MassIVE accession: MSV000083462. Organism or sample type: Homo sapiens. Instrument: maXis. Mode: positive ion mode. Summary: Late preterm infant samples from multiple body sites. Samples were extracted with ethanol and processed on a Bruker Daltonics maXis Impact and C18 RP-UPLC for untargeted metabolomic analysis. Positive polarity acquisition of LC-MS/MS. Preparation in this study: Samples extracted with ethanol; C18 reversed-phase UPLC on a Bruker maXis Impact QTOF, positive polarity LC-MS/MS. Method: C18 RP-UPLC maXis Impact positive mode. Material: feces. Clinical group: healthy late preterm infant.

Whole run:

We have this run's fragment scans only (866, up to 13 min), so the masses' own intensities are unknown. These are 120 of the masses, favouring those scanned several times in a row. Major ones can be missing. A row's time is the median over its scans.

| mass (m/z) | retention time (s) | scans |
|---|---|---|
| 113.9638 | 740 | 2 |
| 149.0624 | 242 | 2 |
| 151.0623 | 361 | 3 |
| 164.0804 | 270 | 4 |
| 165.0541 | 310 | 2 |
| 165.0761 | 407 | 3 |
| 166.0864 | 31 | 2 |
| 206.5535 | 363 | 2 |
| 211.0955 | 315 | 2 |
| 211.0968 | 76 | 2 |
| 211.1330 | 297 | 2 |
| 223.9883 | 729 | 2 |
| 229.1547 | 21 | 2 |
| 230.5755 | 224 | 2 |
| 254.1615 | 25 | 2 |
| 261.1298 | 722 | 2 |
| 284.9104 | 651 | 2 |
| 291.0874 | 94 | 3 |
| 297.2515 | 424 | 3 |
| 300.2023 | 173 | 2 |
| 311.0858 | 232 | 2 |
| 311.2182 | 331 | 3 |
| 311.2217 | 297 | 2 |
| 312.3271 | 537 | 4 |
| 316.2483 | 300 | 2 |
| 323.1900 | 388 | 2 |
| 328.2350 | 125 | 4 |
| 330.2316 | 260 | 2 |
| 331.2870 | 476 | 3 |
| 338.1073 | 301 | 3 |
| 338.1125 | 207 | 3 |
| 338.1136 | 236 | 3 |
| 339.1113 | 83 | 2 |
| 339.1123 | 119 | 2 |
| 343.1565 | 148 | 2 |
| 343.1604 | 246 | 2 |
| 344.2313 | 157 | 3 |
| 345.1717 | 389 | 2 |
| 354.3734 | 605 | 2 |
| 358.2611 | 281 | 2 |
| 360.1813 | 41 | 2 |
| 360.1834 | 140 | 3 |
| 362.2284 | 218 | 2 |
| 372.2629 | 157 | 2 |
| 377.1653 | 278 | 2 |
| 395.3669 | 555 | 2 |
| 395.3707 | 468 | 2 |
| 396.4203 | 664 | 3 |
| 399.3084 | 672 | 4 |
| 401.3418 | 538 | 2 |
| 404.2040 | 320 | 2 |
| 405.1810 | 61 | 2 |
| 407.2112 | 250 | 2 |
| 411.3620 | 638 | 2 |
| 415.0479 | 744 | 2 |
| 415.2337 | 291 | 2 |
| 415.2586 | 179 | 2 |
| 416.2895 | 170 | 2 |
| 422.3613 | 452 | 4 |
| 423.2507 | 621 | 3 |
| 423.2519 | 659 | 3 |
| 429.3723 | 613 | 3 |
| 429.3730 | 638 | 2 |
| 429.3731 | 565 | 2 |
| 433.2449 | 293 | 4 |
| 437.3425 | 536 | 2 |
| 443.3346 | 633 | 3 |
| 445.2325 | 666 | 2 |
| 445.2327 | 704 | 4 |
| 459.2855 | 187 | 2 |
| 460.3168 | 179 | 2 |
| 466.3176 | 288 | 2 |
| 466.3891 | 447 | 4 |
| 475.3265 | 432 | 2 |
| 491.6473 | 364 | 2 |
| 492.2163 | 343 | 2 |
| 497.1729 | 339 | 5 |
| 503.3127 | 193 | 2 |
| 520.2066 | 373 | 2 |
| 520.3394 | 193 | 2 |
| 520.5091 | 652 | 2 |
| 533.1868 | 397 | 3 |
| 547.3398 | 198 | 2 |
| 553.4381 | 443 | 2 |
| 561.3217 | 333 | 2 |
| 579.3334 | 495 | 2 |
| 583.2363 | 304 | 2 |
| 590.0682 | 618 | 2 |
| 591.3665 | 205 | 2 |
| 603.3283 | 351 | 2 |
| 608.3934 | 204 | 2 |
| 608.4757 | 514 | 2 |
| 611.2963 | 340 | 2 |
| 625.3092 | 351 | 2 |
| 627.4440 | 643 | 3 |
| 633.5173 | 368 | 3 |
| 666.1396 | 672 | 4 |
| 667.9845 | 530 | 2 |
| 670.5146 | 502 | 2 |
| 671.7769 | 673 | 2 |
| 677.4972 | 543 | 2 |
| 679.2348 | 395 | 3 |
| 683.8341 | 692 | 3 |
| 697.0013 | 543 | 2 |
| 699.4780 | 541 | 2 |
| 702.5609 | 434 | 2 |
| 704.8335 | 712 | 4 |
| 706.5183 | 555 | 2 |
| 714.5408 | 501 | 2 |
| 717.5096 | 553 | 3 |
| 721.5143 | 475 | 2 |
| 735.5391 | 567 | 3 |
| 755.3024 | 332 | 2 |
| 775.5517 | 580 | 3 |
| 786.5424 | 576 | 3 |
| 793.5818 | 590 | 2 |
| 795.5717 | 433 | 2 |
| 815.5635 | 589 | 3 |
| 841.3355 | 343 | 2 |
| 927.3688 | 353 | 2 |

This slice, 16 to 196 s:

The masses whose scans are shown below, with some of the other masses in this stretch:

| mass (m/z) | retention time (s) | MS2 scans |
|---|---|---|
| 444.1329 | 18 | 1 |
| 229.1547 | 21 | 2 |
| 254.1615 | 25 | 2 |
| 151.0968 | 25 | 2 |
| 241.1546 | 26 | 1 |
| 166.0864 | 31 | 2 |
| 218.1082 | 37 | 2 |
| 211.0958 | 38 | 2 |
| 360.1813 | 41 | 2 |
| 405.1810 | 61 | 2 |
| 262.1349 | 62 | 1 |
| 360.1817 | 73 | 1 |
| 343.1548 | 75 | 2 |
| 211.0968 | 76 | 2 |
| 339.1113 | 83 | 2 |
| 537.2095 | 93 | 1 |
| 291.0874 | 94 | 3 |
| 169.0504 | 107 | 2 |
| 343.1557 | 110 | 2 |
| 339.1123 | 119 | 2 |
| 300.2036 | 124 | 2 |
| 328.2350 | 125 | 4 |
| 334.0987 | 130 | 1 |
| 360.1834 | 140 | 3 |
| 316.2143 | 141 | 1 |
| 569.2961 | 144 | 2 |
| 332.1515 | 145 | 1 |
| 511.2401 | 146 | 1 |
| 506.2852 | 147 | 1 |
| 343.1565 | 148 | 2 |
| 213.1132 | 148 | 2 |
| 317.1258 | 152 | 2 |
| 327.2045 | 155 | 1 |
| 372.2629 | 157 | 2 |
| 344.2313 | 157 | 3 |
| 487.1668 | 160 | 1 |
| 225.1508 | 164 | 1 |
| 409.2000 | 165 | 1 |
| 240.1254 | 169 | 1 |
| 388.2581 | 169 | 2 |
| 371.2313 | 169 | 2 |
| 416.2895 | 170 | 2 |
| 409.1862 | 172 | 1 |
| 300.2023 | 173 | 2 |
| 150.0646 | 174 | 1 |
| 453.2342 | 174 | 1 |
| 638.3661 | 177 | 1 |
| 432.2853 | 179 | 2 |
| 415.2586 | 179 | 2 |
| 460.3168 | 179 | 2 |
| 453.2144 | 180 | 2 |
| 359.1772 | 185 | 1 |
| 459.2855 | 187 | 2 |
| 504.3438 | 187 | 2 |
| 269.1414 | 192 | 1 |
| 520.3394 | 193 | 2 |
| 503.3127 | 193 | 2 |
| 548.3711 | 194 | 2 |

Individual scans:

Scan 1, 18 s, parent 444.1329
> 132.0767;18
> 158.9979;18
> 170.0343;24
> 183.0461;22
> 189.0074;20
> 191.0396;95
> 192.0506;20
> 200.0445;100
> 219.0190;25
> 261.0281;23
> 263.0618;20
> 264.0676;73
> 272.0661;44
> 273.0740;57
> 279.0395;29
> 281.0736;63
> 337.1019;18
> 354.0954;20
Neutral losses: C6H12O6 to 264.0676.

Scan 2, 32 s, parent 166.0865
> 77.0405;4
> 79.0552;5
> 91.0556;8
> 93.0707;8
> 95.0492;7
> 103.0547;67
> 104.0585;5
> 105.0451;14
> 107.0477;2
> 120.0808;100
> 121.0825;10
C9H11NO2, seen as [M+H]+. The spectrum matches Phenylalanine, NC(Cc1ccccc1)C(=O)O (MSI level 2). Isomers are not excluded.
Peaks:
120.0808 C8H10N+ phenylalanine immonium
103.0547 C8H7+ (loss of CH5NO2)
95.0492 C6H7O+ (loss of C3H5NO)
93.0707 C7H9+ (piece *Cc1ccccc1)
91.0556 C7H7+ benzyl/tropylium
79.0552 C6H7+ (piece *c1ccccc1)

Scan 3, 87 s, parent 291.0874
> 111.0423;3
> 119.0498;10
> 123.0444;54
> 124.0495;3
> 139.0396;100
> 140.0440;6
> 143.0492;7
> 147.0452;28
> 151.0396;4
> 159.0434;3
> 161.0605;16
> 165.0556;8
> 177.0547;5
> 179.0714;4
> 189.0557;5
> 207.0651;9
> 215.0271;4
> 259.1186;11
Putatively epicatechin (C15H14O6, [M+H]+): Oc1cc(O)c2c(c1)OC(c1ccc(O)c(O)c1)C(O)C2 Could also be 3`,4,4`,5,7-Pentahydroxyflavan (Oc1cc(O)c2c(c1)OC(c1ccc(O)c(O)c1)CC2O).
Peaks:
207.0651 C11H11O4+ (loss of C4H4O2)
189.0557 C11H9O3+
179.0714 C10H11O3+
177.0547 C10H9O3+
165.0556 C9H9O3+
161.0605 C10H9O2+
159.0434 C10H7O2+
151.0396 C8H7O3+
147.0452 C9H7O2+
143.0492 C10H7O+
139.0396 C7H7O3+
123.0444 C7H7O2+
119.0498 C8H7O+

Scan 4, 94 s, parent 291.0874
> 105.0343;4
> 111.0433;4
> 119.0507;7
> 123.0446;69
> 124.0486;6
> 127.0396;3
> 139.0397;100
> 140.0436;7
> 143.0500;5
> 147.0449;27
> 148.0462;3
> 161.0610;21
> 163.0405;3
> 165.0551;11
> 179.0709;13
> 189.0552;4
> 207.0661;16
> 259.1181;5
[M+H]+ of epicatechin (C15H14O6); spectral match. c1c(C2Oc3cc(O)cc(O)c3CC2O)ccc(O)c1O Alternative with the same formula: 3`,4,4`,5,7-Pentahydroxyflavan (Oc1cc(O)c2c(c1)OC(c1ccc(O)c(O)c1)CC2O).
Peaks:
207.0661 C11H11O4+ (loss of C4H4O2)
189.0552 C11H9O3+
179.0709 C10H11O3+
165.0551 C9H9O3+
163.0405 C9H7O3+
161.0610 C10H9O2+
147.0449 C9H7O2+
143.0500 C10H7O+
139.0397 C7H7O3+
127.0396 C6H7O3+
123.0446 C7H7O2+
119.0507 C8H7O+
111.0433 C6H7O2+

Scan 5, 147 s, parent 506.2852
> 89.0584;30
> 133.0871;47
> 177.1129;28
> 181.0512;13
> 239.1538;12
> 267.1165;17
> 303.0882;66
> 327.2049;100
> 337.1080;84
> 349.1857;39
Ion formula probably C20H44NO13+. This scan alone may not settle the call. Confidence 0.89.
Peaks:
181.0512 C9H9O4+
177.1129 C8H17O4+
133.0871 C6H13O3+
89.0584 C4H9O2+

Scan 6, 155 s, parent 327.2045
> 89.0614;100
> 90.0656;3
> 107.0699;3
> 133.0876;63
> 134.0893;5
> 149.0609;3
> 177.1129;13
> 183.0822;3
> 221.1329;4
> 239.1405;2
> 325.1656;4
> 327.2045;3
[M+H]+ of C14H30O8, probably heptaethylene glycol, OCCOCCOCCOCCOCCOCCOCCO. Confidence 0.88. Class: Organooxygen compounds. This scan alone may not settle the call.
Peaks:
327.2045 C14H31O8+ (precursor)
177.1129 C8H17O4+ (piece *CCOCCOCCOCCO)
133.0876 C6H13O3+ (piece *CCOCCOCCO)
89.0614 C4H9O2+ (piece *CCOCCO)
Structure candidates for C14H30O8 [M+H]+, most likely first:
heptaethylene glycol, OCCOCCOCCOCCOCCOCCOCCO (88%)
none of these (12%)

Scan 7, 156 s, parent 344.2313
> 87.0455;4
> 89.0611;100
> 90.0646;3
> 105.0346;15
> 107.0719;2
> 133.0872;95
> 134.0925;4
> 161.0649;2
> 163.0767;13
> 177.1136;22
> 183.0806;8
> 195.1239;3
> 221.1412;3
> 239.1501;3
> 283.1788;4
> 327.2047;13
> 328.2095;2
Appears at about the same time as scan 6, and the two masses fit one molecule, C14H30O8, as [M+H]+ there and [M+NH4]+ here. Level 3: C14H30O8 | [M+NH4]+ | heptaethylene glycol or isomer | OCCOCCOCCOCCOCCOCCOCCO.
Peaks:
195.1239 C8H19O5+
133.0872 C6H13O3+
89.0611 C4H9O2+
87.0455 C4H7O2+

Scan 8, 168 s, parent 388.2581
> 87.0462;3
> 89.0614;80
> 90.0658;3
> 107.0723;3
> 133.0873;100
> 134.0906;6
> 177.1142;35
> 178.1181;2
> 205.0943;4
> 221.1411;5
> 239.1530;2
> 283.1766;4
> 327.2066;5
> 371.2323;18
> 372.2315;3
Best structure, with high confidence: Octaethylene glycol, OCCOCCOCCOCCOCCOCCOCCOCCO (C16H34O9, [M+NH4]+). Confidence 0.93.
Peaks:
371.2323 C16H35O9+ (loss of NH3)
177.1142 C8H17O4+ (piece *CCOCCOCCOCCO)
133.0873 C6H13O3+ (piece *CCOCCOCCO)
89.0614 C4H9O2+ (piece *CCOCCO)
Structure candidates for C16H34O9 [M+NH4]+, most likely first:
Octaethylene glycol, OCCOCCOCCOCCOCCOCCOCCOCCO (93%)
none of these (7%)

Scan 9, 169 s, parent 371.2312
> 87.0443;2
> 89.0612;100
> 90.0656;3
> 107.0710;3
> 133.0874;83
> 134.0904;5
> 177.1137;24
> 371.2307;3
Elutes with scan 8, and together they fit one molecule, C16H34O9, as [M+NH4]+ there and [M+H]+ here. Best structure, with high confidence: Octaethylene glycol, OCCOCCOCCOCCOCCOCCOCCOCCO (C16H34O9, [M+H]+). Confidence 0.92.
Peaks:
371.2307 C16H35O9+ (precursor)
177.1137 C8H17O4+ (piece *CCOCCOCCOCCO)
133.0874 C6H13O3+ (piece *CCOCCOCCO)
89.0612 C4H9O2+ (piece *CCOCCO)
Structure candidates for C16H34O9 [M+H]+, most likely first:
Octaethylene glycol, OCCOCCOCCOCCOCCOCCOCCOCCO (92%)
none of these (8%)

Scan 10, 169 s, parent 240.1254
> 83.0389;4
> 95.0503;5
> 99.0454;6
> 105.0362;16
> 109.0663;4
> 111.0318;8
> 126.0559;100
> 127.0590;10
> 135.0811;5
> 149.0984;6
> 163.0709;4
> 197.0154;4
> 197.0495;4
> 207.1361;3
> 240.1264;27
Ion C12H18NO4+, likely [M+H]+ of C12H17NO4; structure open. Confidence 0.74.
Peaks:
240.1264 C12H18NO4+ (precursor)
149.0984 C10H13O+ (loss of C2H5NO3)
135.0811 C9H11O+
126.0559 C6H8NO2+
99.0454 C5H7O2+
95.0503 C6H7O+

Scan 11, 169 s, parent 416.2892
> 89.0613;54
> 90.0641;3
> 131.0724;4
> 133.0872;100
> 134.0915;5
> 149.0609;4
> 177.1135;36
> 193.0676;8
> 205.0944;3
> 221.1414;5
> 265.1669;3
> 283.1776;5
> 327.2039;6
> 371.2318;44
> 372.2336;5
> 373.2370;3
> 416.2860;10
Ion C18H42NO9+, likely [M+NH4]+ of C18H38O9; structure open. Confidence 0.83.
Peaks:
416.2860 C18H42NO9+ (precursor)
371.2318 C16H35O9+ (loss of C2H7N)
327.2039 C14H31O8+ (loss of C4H11NO)
283.1776 C12H27O7+
177.1135 C8H17O4+
133.0872 C6H13O3+
131.0724 C6H11O3+
89.0613 C4H9O2+
Structure candidates for C18H38O9 [M+NH4]+, most likely first:
3,6,9,12,15,18,21,24-octaoxahexacosan-1-ol, CCOCCOCCOCCOCCOCCOCCOCCOCCO (41%)
none of these (59%)

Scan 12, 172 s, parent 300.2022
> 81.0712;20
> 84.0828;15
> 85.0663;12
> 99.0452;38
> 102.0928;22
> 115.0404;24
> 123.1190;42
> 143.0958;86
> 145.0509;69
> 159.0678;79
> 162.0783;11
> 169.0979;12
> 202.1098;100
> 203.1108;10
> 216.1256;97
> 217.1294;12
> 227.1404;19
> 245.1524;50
Low-mass fragments fit 123.1190 C9H15+, 84.0828 C5H10N+, 81.0712 C6H9+. Possible markers: 84.0828 (lysine or pipecolate immonium).

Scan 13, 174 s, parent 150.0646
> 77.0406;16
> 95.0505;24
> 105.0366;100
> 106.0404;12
Ion formula probably C7H8N3O+. This scan alone may not settle the call. Much of the strong signal is not assigned to this ion.

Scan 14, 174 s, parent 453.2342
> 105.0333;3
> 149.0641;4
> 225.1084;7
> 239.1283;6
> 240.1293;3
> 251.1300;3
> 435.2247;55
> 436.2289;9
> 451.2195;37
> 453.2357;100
Ion C19H34N4NaO7+, likely [M+Na]+ of C19H34N4O7; structure open. Another ion of the same compound would help confirm this. Confidence 0.90.
Peaks:
453.2357 C19H34N4NaO7+ (precursor)
435.2247 C19H32N4NaO6+ (loss of H2O)
251.1300 C14H19O4+

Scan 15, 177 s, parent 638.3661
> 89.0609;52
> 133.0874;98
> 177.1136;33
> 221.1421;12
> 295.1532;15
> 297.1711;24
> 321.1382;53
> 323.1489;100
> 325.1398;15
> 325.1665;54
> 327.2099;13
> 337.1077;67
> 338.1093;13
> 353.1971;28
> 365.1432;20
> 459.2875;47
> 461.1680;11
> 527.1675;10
Ion formula probably C26H56NO16+. This scan alone may not settle the call. Confidence 0.78.
Peaks:
337.1077 C20H17O5+
327.2099 C25H27+
325.1665 C17H25O6+
323.1489 C17H23O6+
297.1711 C16H25O5+
295.1532 C16H23O5+
177.1136 C8H17O4+
133.0874 C6H13O3+
89.0609 C4H9O2+

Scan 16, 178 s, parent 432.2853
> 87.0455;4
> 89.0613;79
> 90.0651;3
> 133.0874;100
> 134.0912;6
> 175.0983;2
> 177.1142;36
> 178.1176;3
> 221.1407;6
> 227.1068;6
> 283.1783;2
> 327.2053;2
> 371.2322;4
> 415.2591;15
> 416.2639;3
Ion formula probably C18H42NO10+. Another ion of the same compound would help confirm this. Confidence 0.85.
Peaks:
415.2591 C18H39O10+ (loss of NH3)
227.1068 C15H15O2+
221.1407 C10H21O5+
177.1142 C8H17O4+
133.0874 C6H13O3+
89.0613 C4H9O2+
87.0455 C4H7O2+

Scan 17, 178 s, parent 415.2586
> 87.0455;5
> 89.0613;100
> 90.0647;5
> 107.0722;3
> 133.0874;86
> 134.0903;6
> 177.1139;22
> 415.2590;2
Best structure, with high confidence: Nonaethylene glycol, OCCOCCOCCOCCOCCOCCOCCOCCOCCO (C18H38O10, [M+H]+). Confidence 0.96.
Peaks:
415.2590 C18H39O10+ (precursor)
177.1139 C8H17O4+ (piece *CCOCCOCCOCCO)
133.0874 C6H13O3+ (piece *CCOCCOCCO)
89.0613 C4H9O2+ (piece *CCOCCO)
87.0455 C4H7O2+
Structure candidates for C18H38O10 [M+H]+, most likely first:
Nonaethylene glycol, OCCOCCOCCOCCOCCOCCOCCOCCOCCO (96%)
none of these (4%)

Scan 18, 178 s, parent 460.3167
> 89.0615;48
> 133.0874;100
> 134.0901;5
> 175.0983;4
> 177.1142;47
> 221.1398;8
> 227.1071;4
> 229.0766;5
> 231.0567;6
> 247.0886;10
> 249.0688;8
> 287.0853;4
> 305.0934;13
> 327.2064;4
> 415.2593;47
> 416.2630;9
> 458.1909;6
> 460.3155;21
Ion formula probably C20H46NO10+. This scan alone may not settle the call. Confidence 0.64.
Peaks:
460.3155 C20H46NO10+ (precursor)
415.2593 C18H39O10+ (loss of C2H7N)
221.1398 C10H21O5+
177.1142 C8H17O4+
133.0874 C6H13O3+
89.0615 C4H9O2+
Structure candidates for C20H42O10 [M+NH4]+, most likely first:
PEG-10EO, CCOCCOCCOCCOCCOCCOCCOCCOCCOCCO (9%)
CCC(O)COCCOCCOCCOCCOCCOCCOCCOCCO (3%)
none of these (88%)

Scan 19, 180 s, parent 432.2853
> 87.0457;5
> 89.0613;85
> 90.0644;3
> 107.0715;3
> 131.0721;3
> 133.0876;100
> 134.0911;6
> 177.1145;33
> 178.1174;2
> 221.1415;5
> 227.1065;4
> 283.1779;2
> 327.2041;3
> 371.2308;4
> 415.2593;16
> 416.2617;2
Elutes with scan 17, and the two masses fit one molecule, C18H38O10, as [M+H]+ there and [M+NH4]+ here. The ion is then C18H42NO10+.
Peaks:
415.2593 C18H39O10+ (loss of NH3)
133.0876 C6H13O3+
89.0613 C4H9O2+
87.0457 C4H7O2+

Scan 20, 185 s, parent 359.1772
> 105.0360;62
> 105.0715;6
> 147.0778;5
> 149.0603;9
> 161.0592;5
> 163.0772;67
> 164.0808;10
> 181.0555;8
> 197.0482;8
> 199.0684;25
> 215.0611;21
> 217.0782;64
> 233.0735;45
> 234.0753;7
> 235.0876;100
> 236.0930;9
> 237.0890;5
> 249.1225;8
Formula candidates: C20H24FN2O3+, score 0.13.

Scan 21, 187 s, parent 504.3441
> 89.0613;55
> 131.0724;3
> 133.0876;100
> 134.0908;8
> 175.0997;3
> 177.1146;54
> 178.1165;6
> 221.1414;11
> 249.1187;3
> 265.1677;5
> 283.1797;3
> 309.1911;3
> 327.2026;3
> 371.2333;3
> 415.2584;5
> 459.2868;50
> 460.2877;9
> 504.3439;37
The ion is C22H50NO11+. This scan alone may not settle the call. Confidence 0.91.
Peaks:
504.3439 C22H50NO11+ (precursor)
133.0876 C6H13O3+
89.0613 C4H9O2+

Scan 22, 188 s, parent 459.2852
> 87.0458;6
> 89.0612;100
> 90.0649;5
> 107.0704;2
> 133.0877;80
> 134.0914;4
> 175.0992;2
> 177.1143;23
Best structure, with high confidence: decaethylene glycol, OCCOCCOCCOCCOCCOCCOCCOCCOCCOCCO (C20H42O11, [M+H]+). Confidence 0.91. Class: Organooxygen compounds.
Peaks:
177.1143 C8H17O4+ (piece *CCOCCOCCOCCO)
133.0877 C6H13O3+ (piece *CCOCCOCCO)
89.0612 C4H9O2+ (piece *CCOCCO)
87.0458 C4H7O2+
Structure candidates for C20H42O11 [M+H]+, most likely first:
decaethylene glycol, OCCOCCOCCOCCOCCOCCOCCOCCOCCOCCO (91%)
none of these (9%)

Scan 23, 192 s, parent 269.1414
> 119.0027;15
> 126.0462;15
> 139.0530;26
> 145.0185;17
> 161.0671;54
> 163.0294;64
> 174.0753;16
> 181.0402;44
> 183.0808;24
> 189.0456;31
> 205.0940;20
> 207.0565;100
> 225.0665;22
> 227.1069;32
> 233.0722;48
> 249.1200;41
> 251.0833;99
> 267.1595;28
Ion formula probably C14H21O5+. This scan alone may not settle the call. Much of the strong signal is not assigned to this ion.

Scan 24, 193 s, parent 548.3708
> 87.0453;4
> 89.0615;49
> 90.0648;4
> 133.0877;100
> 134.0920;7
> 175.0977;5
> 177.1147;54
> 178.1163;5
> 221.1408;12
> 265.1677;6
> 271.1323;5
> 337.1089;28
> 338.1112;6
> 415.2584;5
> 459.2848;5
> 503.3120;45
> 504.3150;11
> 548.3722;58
Ion formula probably C24H54NO12+. Confidence 0.79. Class: Organooxygen compounds.
Peaks:
503.3120 C22H47O12+ (loss of C2H7N)
459.2848 C20H43O11+ (loss of C4H11NO)
271.1323 C17H19O3+
221.1408 C10H21O5+
175.0977 C8H15O4+
133.0877 C6H13O3+
89.0615 C4H9O2+
87.0453 C4H7O2+

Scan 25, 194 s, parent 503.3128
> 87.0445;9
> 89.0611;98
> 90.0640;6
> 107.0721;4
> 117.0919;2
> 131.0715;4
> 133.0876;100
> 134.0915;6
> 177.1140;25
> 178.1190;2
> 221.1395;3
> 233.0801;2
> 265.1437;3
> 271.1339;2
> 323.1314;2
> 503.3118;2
Best structure, with high confidence: undecaethylene glycol, OCCOCCOCCOCCOCCOCCOCCOCCOCCOCCOCCO (C22H46O12, [M+H]+). Confidence 0.96.
Peaks:
503.3118 C22H47O12+ (precursor)
177.1140 C8H17O4+ (piece *CCOCCOCCOCCO)
133.0876 C6H13O3+ (piece *CCOCCOCCO)
89.0611 C4H9O2+ (piece *CCOCCO)
87.0445 C4H7O2+
Structure candidates for C22H46O12 [M+H]+, most likely first:
undecaethylene glycol, OCCOCCOCCOCCOCCOCCOCCOCCOCCOCCOCCO (96%)
none of these (4%)

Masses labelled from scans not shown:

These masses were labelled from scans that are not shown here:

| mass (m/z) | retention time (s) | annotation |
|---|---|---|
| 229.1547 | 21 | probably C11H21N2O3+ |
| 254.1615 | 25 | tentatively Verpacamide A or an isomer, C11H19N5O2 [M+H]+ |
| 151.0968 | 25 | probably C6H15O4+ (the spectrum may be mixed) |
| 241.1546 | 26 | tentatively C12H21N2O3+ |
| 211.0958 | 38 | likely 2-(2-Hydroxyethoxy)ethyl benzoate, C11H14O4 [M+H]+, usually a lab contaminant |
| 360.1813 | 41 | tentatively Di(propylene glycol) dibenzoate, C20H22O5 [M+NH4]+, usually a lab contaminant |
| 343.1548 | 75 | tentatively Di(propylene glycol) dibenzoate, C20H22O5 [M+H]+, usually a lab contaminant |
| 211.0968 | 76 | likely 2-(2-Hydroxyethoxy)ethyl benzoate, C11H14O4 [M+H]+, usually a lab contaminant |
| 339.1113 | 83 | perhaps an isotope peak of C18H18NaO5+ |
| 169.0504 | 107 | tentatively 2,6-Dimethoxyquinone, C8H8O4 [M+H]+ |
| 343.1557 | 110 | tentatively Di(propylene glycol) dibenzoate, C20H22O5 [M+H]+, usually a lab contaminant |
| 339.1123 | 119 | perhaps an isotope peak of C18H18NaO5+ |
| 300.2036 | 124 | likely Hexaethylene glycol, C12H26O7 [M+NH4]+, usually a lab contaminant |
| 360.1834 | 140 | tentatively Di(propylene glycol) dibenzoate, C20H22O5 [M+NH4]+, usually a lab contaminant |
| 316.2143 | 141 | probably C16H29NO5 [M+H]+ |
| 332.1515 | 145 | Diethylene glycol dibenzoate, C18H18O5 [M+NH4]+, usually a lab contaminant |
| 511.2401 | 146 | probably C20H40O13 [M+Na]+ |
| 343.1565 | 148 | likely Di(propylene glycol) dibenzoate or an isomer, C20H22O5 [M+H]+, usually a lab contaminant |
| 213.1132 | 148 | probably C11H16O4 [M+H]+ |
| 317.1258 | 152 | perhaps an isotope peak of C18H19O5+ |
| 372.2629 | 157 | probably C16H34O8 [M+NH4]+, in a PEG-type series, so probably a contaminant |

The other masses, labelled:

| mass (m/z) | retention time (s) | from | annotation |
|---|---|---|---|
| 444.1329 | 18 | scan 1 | not assigned |
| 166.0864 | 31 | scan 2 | putatively Phenylalanine, C9H11NO2 [M+H]+ |
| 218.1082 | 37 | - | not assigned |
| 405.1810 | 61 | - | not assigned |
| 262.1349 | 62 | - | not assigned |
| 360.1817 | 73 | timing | probably [M+NH4]+ of the molecule that gives 343.1548 (tentatively Di(propylene glycol) dibenzoate), usually a lab contaminant |
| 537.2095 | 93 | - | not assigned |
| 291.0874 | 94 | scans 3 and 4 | putatively epicatechin or an isomer, C15H14O6 [M+H]+ |
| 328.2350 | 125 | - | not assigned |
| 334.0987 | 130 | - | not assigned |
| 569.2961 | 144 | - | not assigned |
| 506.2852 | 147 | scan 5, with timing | probably [M+NH4]+ of the molecule that gives 511.2401 (C20H40O13) |
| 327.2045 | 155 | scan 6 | likely heptaethylene glycol, C14H30O8 [M+H]+, usually a lab contaminant |
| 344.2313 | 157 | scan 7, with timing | probably [M+NH4]+ of the molecule that gives 327.2045 (likely heptaethylene glycol), usually a lab contaminant |
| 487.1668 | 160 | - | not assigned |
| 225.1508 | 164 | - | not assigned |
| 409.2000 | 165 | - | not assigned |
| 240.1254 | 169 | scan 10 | probably C12H17NO4 [M+H]+ |
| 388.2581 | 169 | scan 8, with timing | probably [M+NH4]+ of the molecule that gives 371.2313 (Octaethylene glycol), usually a lab contaminant |
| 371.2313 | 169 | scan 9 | Octaethylene glycol, C16H34O9 [M+H]+, usually a lab contaminant |
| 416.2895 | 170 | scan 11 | probably C18H38O9 [M+NH4]+, in a PEG-type series, so probably a contaminant |
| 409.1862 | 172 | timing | probably [M+K]+ of the molecule that gives 371.2313 (Octaethylene glycol), usually a lab contaminant |
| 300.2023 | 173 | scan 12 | not assigned |
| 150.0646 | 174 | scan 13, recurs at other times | tentatively C7H8N3O+ (the spectrum may be mixed) (perhaps background, or a peak's tail) |
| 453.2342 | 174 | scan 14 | probably C19H34N4O7 [M+Na]+ |
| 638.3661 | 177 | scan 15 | tentatively C26H56NO16+ |
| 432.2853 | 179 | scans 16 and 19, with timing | probably [M+NH4]+ of the molecule that gives 415.2586 (Nonaethylene glycol), usually a lab contaminant |
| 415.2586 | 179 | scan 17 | Nonaethylene glycol, C18H38O10 [M+H]+, usually a lab contaminant |
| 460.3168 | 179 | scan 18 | tentatively C20H46NO10+, in a PEG-type series, so probably a contaminant |
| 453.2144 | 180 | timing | probably [M+K]+ of the molecule that gives 415.2586 (Nonaethylene glycol), usually a lab contaminant |
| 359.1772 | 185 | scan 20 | not assigned |
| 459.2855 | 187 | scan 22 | decaethylene glycol, C20H42O11 [M+H]+, usually a lab contaminant |
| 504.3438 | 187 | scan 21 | probably C22H50NO11+, in a PEG-type series, so probably a contaminant |
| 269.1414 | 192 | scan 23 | tentatively C14H21O5+ (the spectrum may be mixed) |
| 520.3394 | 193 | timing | probably [M+NH4]+ of the molecule that gives 503.3127 (undecaethylene glycol), usually a lab contaminant |
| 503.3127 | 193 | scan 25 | undecaethylene glycol, C22H46O12 [M+H]+, usually a lab contaminant |
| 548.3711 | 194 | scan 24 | tentatively C24H54NO12+, in a PEG-type series, so probably a contaminant |

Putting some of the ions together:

- At 75 s, 2 masses probably come from one molecule, tentatively Di(propylene glycol) dibenzoate (C20H22O5), usually a lab contaminant: 343.1548 [M+H]+ and 360.1817 [M+NH4]+.
- At 146 s, 2 masses probably come from one molecule, C20H40O13: 511.2401 [M+Na]+ and 506.2852 [M+NH4]+.
- At 155 s, 2 masses probably come from one molecule, likely heptaethylene glycol (C14H30O8), usually a lab contaminant: 327.2045 [M+H]+ and 344.2313 [M+NH4]+.
- At 169 s, 3 masses probably come from one molecule, Octaethylene glycol (C16H34O9), usually a lab contaminant: 371.2313 [M+H]+, 388.2581 [M+NH4]+ and 409.1862 [M+K]+.
- At 179 s, 3 masses probably come from one molecule, Nonaethylene glycol (C18H38O10), usually a lab contaminant: 415.2586 [M+H]+, 432.2853 [M+NH4]+ and 453.2144 [M+K]+.
- At 193 s, 2 masses probably come from one molecule, undecaethylene glycol (C22H46O12), usually a lab contaminant: 503.3127 [M+H]+ and 520.3394 [M+NH4]+.